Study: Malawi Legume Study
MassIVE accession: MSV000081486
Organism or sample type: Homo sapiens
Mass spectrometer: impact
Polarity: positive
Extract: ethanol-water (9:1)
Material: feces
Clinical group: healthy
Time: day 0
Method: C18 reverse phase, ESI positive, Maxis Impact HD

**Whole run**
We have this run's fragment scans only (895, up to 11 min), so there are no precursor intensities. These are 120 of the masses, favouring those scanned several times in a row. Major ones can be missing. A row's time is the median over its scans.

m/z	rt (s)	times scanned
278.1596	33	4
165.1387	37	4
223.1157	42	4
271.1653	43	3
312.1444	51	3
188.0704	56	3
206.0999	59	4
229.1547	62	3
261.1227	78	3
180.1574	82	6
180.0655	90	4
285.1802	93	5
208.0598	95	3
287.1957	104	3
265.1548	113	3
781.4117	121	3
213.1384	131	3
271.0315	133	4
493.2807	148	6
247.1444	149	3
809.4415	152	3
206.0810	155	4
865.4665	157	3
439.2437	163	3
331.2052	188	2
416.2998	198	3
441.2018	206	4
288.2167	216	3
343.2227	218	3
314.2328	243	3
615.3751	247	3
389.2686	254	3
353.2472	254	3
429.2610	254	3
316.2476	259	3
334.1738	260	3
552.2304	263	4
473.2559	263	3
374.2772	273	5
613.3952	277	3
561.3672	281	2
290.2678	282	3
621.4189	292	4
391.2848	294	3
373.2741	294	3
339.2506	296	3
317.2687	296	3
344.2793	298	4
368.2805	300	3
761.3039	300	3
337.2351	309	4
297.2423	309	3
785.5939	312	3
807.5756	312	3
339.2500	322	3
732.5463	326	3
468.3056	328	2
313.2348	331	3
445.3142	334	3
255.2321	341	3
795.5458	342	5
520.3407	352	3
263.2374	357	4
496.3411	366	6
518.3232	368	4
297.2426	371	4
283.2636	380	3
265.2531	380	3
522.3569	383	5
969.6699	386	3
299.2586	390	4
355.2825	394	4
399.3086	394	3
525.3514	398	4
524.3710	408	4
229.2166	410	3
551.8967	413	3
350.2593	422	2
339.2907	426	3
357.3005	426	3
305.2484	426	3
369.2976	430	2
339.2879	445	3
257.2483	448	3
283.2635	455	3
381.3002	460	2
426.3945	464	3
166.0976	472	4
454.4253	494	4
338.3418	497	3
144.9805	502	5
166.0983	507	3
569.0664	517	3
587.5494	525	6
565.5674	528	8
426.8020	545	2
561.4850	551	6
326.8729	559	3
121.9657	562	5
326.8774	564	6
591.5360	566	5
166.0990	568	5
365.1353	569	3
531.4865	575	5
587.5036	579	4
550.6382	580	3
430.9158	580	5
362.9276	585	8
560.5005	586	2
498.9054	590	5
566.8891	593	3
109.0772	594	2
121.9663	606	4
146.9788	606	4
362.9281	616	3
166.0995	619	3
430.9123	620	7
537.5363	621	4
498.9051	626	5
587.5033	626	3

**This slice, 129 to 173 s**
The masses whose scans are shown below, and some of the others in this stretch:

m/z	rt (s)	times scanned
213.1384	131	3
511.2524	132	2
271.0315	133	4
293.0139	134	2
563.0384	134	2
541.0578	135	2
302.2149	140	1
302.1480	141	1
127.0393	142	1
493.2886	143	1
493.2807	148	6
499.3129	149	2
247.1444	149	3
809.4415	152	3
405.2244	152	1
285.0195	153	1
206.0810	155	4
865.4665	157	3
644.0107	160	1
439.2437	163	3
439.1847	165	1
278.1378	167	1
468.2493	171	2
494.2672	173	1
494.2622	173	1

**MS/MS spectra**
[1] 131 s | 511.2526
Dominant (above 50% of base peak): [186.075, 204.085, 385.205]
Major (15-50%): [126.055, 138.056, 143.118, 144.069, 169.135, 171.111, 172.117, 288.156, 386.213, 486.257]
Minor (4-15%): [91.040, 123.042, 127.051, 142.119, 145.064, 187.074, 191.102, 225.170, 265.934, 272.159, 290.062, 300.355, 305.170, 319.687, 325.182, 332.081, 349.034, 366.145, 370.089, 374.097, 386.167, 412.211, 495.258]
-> By mass alone: 138.056 C7H8NO2+, 91.040 C3H7O3+. No confident formula. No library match.

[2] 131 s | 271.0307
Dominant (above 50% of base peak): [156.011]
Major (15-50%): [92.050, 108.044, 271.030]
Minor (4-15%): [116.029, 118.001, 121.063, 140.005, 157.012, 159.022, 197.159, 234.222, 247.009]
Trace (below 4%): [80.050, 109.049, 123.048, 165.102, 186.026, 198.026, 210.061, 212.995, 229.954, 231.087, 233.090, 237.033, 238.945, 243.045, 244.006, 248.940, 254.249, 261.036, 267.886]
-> [M+H]+ of C9H10N4O2S2, probably sulfamethizole, Cc1nnc(NS(=O)(=O)c2ccc(N)cc2)s1. Likely class: Benzene and substituted derivatives.
Peak formulas, by exact mass:
92.050 C6H6N+ from *c1ccc(N)cc1
108.044 C6H6NO+ (C3H5N3OS2 lost)
156.011 C6H6NO2S+ from *S(=O)(=O)c1ccc(N)cc1
159.022 C5H7N2O2S+ (C4H4N2S lost)
271.030 C9H11N4O2S2+ (precursor)
Possible structures for C9H10N4O2S2 [M+H]+ (probability):
89% sulfamethizole, Cc1nnc(NS(=O)(=O)c2ccc(N)cc2)s1
11% other

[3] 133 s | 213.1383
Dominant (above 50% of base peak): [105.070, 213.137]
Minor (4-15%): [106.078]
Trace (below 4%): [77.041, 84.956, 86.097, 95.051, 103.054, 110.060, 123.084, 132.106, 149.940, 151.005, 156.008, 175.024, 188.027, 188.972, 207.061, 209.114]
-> Ion formula C14H17N2+; adduct and structure open. This scan alone may not settle the call.
Peak formulas, by exact mass:
105.070 C8H9+ (C6H8N2 lost)
213.137 C14H17N2+ (precursor)
Possible structures for C14H17N2 [M]+ (probability):
13% 4-methyl-1-[(3-methylphenyl)methyl]pyridin-1-ium-2-amine, Cc1cccc(C[n+]2ccc(C)cc2N)c1
12% 3-methyl-1-[(3-methylphenyl)methyl]pyridin-1-ium-2-amine, Cc1cccc(C[n+]2cccc(C)c2N)c1
8% 5-methyl-1-[(3-methylphenyl)methyl]pyridin-1-ium-2-amine, Cc1cccc(C[n+]2cc(C)ccc2N)c1
67% other

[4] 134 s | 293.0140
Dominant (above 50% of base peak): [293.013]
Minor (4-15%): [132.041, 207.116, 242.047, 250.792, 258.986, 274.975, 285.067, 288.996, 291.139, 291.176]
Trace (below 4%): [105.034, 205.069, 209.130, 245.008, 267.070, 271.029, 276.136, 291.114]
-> Comes out with scan 2, and together they fit one molecule, C9H10N4O2S2, as [M+H]+ there and [M+Na]+ here. So this ion is probably C9H10N4NaO2S2+.

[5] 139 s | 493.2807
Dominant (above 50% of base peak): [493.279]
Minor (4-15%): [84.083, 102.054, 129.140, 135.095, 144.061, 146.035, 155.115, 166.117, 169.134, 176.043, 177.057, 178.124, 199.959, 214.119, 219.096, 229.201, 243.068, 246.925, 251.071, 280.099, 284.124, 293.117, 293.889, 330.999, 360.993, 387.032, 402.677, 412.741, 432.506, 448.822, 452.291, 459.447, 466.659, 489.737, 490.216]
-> Ion formula probably C28H37N4O4+. This scan alone may not settle the call.

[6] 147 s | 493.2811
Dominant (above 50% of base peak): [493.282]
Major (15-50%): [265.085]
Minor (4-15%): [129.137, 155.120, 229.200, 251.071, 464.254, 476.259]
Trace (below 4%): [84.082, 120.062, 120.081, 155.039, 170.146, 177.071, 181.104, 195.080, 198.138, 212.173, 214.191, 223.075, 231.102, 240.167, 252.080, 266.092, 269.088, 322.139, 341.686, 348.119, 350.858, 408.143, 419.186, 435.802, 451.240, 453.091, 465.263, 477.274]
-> [M+H]+ of C28H36N4O4; a weak lead is O=C1C2c3cc(ccc3OC2c2ccc(O)cc2)C2CC(O)=NCCCN1CCCCNCCCN2 or something close to it. This scan alone may not settle the call.
Peak formulas, by exact mass:
84.082 C5H10N+
120.081 C8H10N+
177.071 C14H9+
195.080 C14H11O+
214.191 C11H24N3O+
223.075 C15H11O2+
231.102 C14H15O3+
251.071 C16H11O3+
252.080 C19H10N+
265.085 C17H13O3+
266.092 C15H12N3O2+
464.254 C27H34N3O4+ (CH3N lost)
493.282 C28H37N4O4+ (precursor)
Possible structures for C28H36N4O4 [M+H]+ (probability):
38% O=C1C2c3cc(ccc3OC2c2ccc(O)cc2)C2CC(O)=NCCCN1CCCCNCCCN2
11% O=C1CC2NCCCNCCCCN(CCCN1)C(=O)C1c3c(cccc32)OC1c1ccc(O)cc1
5% O=C1CC2NCCCNCCCCN(CCCN1)C(=O)C=Cc1ccc(O)c(c1)Oc1ccc2cc1
46% other

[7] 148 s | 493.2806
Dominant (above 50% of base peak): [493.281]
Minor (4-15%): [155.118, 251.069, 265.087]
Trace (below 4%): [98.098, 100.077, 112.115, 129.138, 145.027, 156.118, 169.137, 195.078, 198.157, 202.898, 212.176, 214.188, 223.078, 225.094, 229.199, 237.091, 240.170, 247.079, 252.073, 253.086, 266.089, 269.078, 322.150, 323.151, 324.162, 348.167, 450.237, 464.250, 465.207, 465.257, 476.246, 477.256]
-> C28H37N4O4+; most likely C28H36N4O4 as [M+H]+. No structure assigned.
Peak formulas, by exact mass:
129.138 C7H17N2+
155.118 C8H15N2O+
212.176 C11H22N3O+
237.091 C16H13O2+
240.170 C12H22N3O2+
253.086 C16H13O3+
265.087 C17H13O3+
324.162 C20H22NO3+ (C8H15N3O lost)
450.237 C26H32N3O4+ (C2H5N lost)
493.281 C28H37N4O4+ (precursor)
Possible structures for C28H36N4O4 [M+H]+ (probability):
27% O=C1C2c3cc(ccc3OC2c2ccc(O)cc2)C2CC(O)=NCCCN1CCCCNCCCN2
15% O=C1CC2NCCCNCCCCN(CCCN1)C(=O)C=Cc1ccc(O)c(c1)Oc1ccc2cc1
14% O=C1CC2NCCCNCCCCN(CCCN1)C(=O)C1c3c(cccc32)OC1c1ccc(O)cc1
44% other

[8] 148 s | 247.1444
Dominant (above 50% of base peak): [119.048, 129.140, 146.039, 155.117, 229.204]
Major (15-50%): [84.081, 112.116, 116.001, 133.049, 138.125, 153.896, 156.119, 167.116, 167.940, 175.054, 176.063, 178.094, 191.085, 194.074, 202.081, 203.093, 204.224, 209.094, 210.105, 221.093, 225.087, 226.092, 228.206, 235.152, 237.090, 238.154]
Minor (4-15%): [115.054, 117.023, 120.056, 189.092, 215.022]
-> By mass alone: 129.140 C7H17N2+, 115.054 C9H7+, 84.081 C5H10N+. Often a marker: 84.081 (lysine or pipecolate immonium); isomers are possible. No confident formula. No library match.

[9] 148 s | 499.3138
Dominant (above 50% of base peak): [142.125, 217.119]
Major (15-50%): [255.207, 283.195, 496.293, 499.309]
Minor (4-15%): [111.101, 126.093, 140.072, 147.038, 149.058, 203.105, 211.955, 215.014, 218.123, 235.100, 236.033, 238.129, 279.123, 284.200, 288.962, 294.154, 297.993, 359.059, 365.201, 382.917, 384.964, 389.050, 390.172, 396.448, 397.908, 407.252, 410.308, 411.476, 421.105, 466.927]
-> By mass alone: 140.072 C7H10NO2+, 126.093 C7H12NO+. No confident formula. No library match.

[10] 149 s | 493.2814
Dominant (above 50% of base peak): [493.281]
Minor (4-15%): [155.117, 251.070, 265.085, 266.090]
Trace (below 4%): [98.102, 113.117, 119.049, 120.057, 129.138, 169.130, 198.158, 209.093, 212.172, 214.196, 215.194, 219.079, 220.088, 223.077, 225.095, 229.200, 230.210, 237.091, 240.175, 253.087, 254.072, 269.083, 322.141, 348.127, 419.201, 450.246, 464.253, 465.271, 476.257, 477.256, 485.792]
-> [M+H]+ of C28H36N4O4; a weak lead is O=C1C2c3cc(ccc3OC2c2ccc(O)cc2)C2CC(O)=NCCCN1CCCCNCCCN2 or something close to it.
Peak formulas, by exact mass:
119.049 C8H7O+
129.138 C7H17N2+
155.117 C8H15N2O+
209.093 C10H13N2O3+
220.088 C14H10N3+
223.077 C15H11O2+
230.210 C13H28NO2+
237.091 C16H13O2+
240.175 C17H22N+
251.070 C16H11O3+
253.087 C16H13O3+
269.083 C17H9N4+
464.253 C27H34N3O4+ (CH3N lost)
476.257 C28H34N3O4+ (NH3 lost)
493.281 C28H37N4O4+ (precursor)
Possible structures for C28H36N4O4 [M+H]+ (probability):
34% O=C1C2c3cc(ccc3OC2c2ccc(O)cc2)C2CC(O)=NCCCN1CCCCNCCCN2
12% O=C1CC2NCCCNCCCCN(CCCN1)C(=O)C=Cc1ccc(O)c(c1)Oc1ccc2cc1
11% O=C1CC2NCCCNCCCCN(CCCN1)C(=O)C1c3c(cccc32)OC1c1ccc(O)cc1
6% O=C1CC2NCCCCNCCCN(CCCN1)C(=O)C1c3cc2ccc3OC1c1ccc(O)cc1
37% other

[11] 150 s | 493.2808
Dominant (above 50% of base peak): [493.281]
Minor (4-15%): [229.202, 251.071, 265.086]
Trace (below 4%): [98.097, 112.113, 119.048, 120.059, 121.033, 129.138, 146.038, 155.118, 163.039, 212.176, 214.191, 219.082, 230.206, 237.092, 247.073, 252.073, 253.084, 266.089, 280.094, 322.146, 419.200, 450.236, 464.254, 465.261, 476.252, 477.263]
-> [M+H]+ of C28H36N4O4; a weak lead is O=C1C2c3cc(ccc3OC2c2ccc(O)cc2)C2CC(O)=NCCCN1CCCCNCCCN2 or something close to it.
Peak formulas, by exact mass:
98.097 C6H12N+
112.113 C7H14N+
129.138 C7H17N2+
155.118 C8H15N2O+
163.039 C9H7O3+
212.176 C11H22N3O+
214.191 C11H24N3O+
219.082 C16H11O+
229.202 C11H25N4O+
237.092 C16H13O2+
251.071 C16H11O3+
265.086 C17H13O3+
322.146 C20H20NO3+ (C8H17N3O lost)
419.200 C25H27N2O4+ (C3H10N2 lost)
450.236 C26H32N3O4+ (C2H5N lost)
464.254 C27H34N3O4+ (CH3N lost)
476.252 C28H34N3O4+ (NH3 lost)
493.281 C28H37N4O4+ (precursor)
Possible structures for C28H36N4O4 [M+H]+ (probability):
35% O=C1C2c3cc(ccc3OC2c2ccc(O)cc2)C2CC(O)=NCCCN1CCCCNCCCN2
12% O=C1CC2NCCCNCCCCN(CCCN1)C(=O)C=Cc1ccc(O)c(c1)Oc1ccc2cc1
11% O=C1CC2NCCCNCCCCN(CCCN1)C(=O)C1c3c(cccc32)OC1c1ccc(O)cc1
6% O=C1CC2NCCCCNCCCN(CCCN1)C(=O)C1c3cc2ccc3OC1c1ccc(O)cc1
36% other

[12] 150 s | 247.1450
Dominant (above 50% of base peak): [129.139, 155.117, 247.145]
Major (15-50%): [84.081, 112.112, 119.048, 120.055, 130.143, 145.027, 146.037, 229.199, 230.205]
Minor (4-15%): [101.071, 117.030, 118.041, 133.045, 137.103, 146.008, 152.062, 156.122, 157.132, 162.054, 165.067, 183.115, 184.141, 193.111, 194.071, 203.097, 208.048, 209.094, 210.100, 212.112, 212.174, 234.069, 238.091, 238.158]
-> Ion formula probably C14H19N2O2+. This scan alone may not settle the call.

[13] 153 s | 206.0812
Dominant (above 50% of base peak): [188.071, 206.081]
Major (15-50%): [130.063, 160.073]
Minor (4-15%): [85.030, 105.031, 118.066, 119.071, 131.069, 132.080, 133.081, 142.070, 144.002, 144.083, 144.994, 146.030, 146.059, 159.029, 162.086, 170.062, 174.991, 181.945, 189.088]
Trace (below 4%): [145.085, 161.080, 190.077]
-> Ion formula C11H12NO3+; adduct and structure open. This scan alone may not settle the call.

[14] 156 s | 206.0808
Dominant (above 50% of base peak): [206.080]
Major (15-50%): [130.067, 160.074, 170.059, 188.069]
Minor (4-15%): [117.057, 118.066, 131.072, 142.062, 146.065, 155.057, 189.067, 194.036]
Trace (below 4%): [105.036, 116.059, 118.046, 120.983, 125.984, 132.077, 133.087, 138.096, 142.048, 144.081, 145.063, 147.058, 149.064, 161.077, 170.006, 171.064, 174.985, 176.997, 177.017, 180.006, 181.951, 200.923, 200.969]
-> [M+H]+ of C11H11NO3, probably Indolelactic acid, O=C(O)C(O)Cc1c[nH]c2ccccc12. Likely class: Indoles and derivatives.
Peak formulas, by exact mass:
118.066 C8H8N+ from *c1c[nH]c2ccccc12
144.081 C10H10N+ (CH2O3 lost)
160.074 C10H10NO+ (CH2O2 lost)
170.059 C11H8NO+ (2 H2O lost)
188.069 C11H10NO2+ (H2O lost)
206.080 C11H12NO3+ (precursor)
Possible structures for C11H11NO3 [M+H]+ (probability):
85% Indolelactic acid, O=C(O)C(O)Cc1c[nH]c2ccccc12
15% other

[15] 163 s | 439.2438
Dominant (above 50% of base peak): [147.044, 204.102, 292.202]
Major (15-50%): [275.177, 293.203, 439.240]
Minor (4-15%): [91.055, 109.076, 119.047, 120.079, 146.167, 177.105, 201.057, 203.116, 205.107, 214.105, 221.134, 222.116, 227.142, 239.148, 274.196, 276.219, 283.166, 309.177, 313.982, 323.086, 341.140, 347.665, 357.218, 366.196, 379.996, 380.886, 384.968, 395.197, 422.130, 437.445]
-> By mass alone: 109.076 C6H9N2+, 91.055 C7H7+. Candidate ion formulas, none certain: C22H35N2O7+, score 0.18. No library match.

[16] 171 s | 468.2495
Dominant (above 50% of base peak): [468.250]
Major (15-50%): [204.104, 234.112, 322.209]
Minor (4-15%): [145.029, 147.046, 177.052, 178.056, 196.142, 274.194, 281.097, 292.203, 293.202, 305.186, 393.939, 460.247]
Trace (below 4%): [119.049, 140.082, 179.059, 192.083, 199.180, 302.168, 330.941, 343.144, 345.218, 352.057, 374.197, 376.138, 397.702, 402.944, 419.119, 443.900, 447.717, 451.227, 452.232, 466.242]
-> C26H34N3O5+; most likely C26H33N3O5 as [M+H]+. No structure assigned.

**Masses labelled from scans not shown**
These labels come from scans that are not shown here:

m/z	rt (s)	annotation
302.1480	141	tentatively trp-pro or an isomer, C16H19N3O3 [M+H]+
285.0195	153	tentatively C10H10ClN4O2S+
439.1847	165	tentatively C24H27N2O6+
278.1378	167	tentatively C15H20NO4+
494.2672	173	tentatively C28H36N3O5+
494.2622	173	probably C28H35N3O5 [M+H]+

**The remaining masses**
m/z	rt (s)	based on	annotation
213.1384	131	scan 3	probably C14H17N2+
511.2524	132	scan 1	unlabelled
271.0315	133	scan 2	likely sulfamethizole, C9H10N4O2S2 [M+H]+, often an added standard
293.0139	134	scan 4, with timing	probably [M+Na]+ of the molecule that gives 271.0315 (likely sulfamethizole), often an added standard
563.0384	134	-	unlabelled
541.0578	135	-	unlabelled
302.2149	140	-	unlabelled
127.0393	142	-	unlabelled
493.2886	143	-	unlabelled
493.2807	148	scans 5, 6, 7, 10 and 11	tentatively O=C1C2c3cc(ccc3OC2c2ccc(O)cc2)C2CC(O)=NCCCN1CCCCNCCCN2 or an isomer, C28H36N4O4 [M+H]+
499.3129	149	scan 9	unlabelled
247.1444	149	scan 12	tentatively C14H19N2O2+
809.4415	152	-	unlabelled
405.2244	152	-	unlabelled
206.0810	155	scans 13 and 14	likely Indolelactic acid, C11H11NO3 [M+H]+
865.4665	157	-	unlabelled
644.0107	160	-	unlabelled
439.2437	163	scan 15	unlabelled
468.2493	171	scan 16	probably C26H33N3O5 [M+H]+

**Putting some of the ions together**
- At 133 s, 2 masses probably come from one molecule, likely sulfamethizole (C9H10N4O2S2), often an added standard: 271.0315 [M+H]+ and 293.0139 [M+Na]+.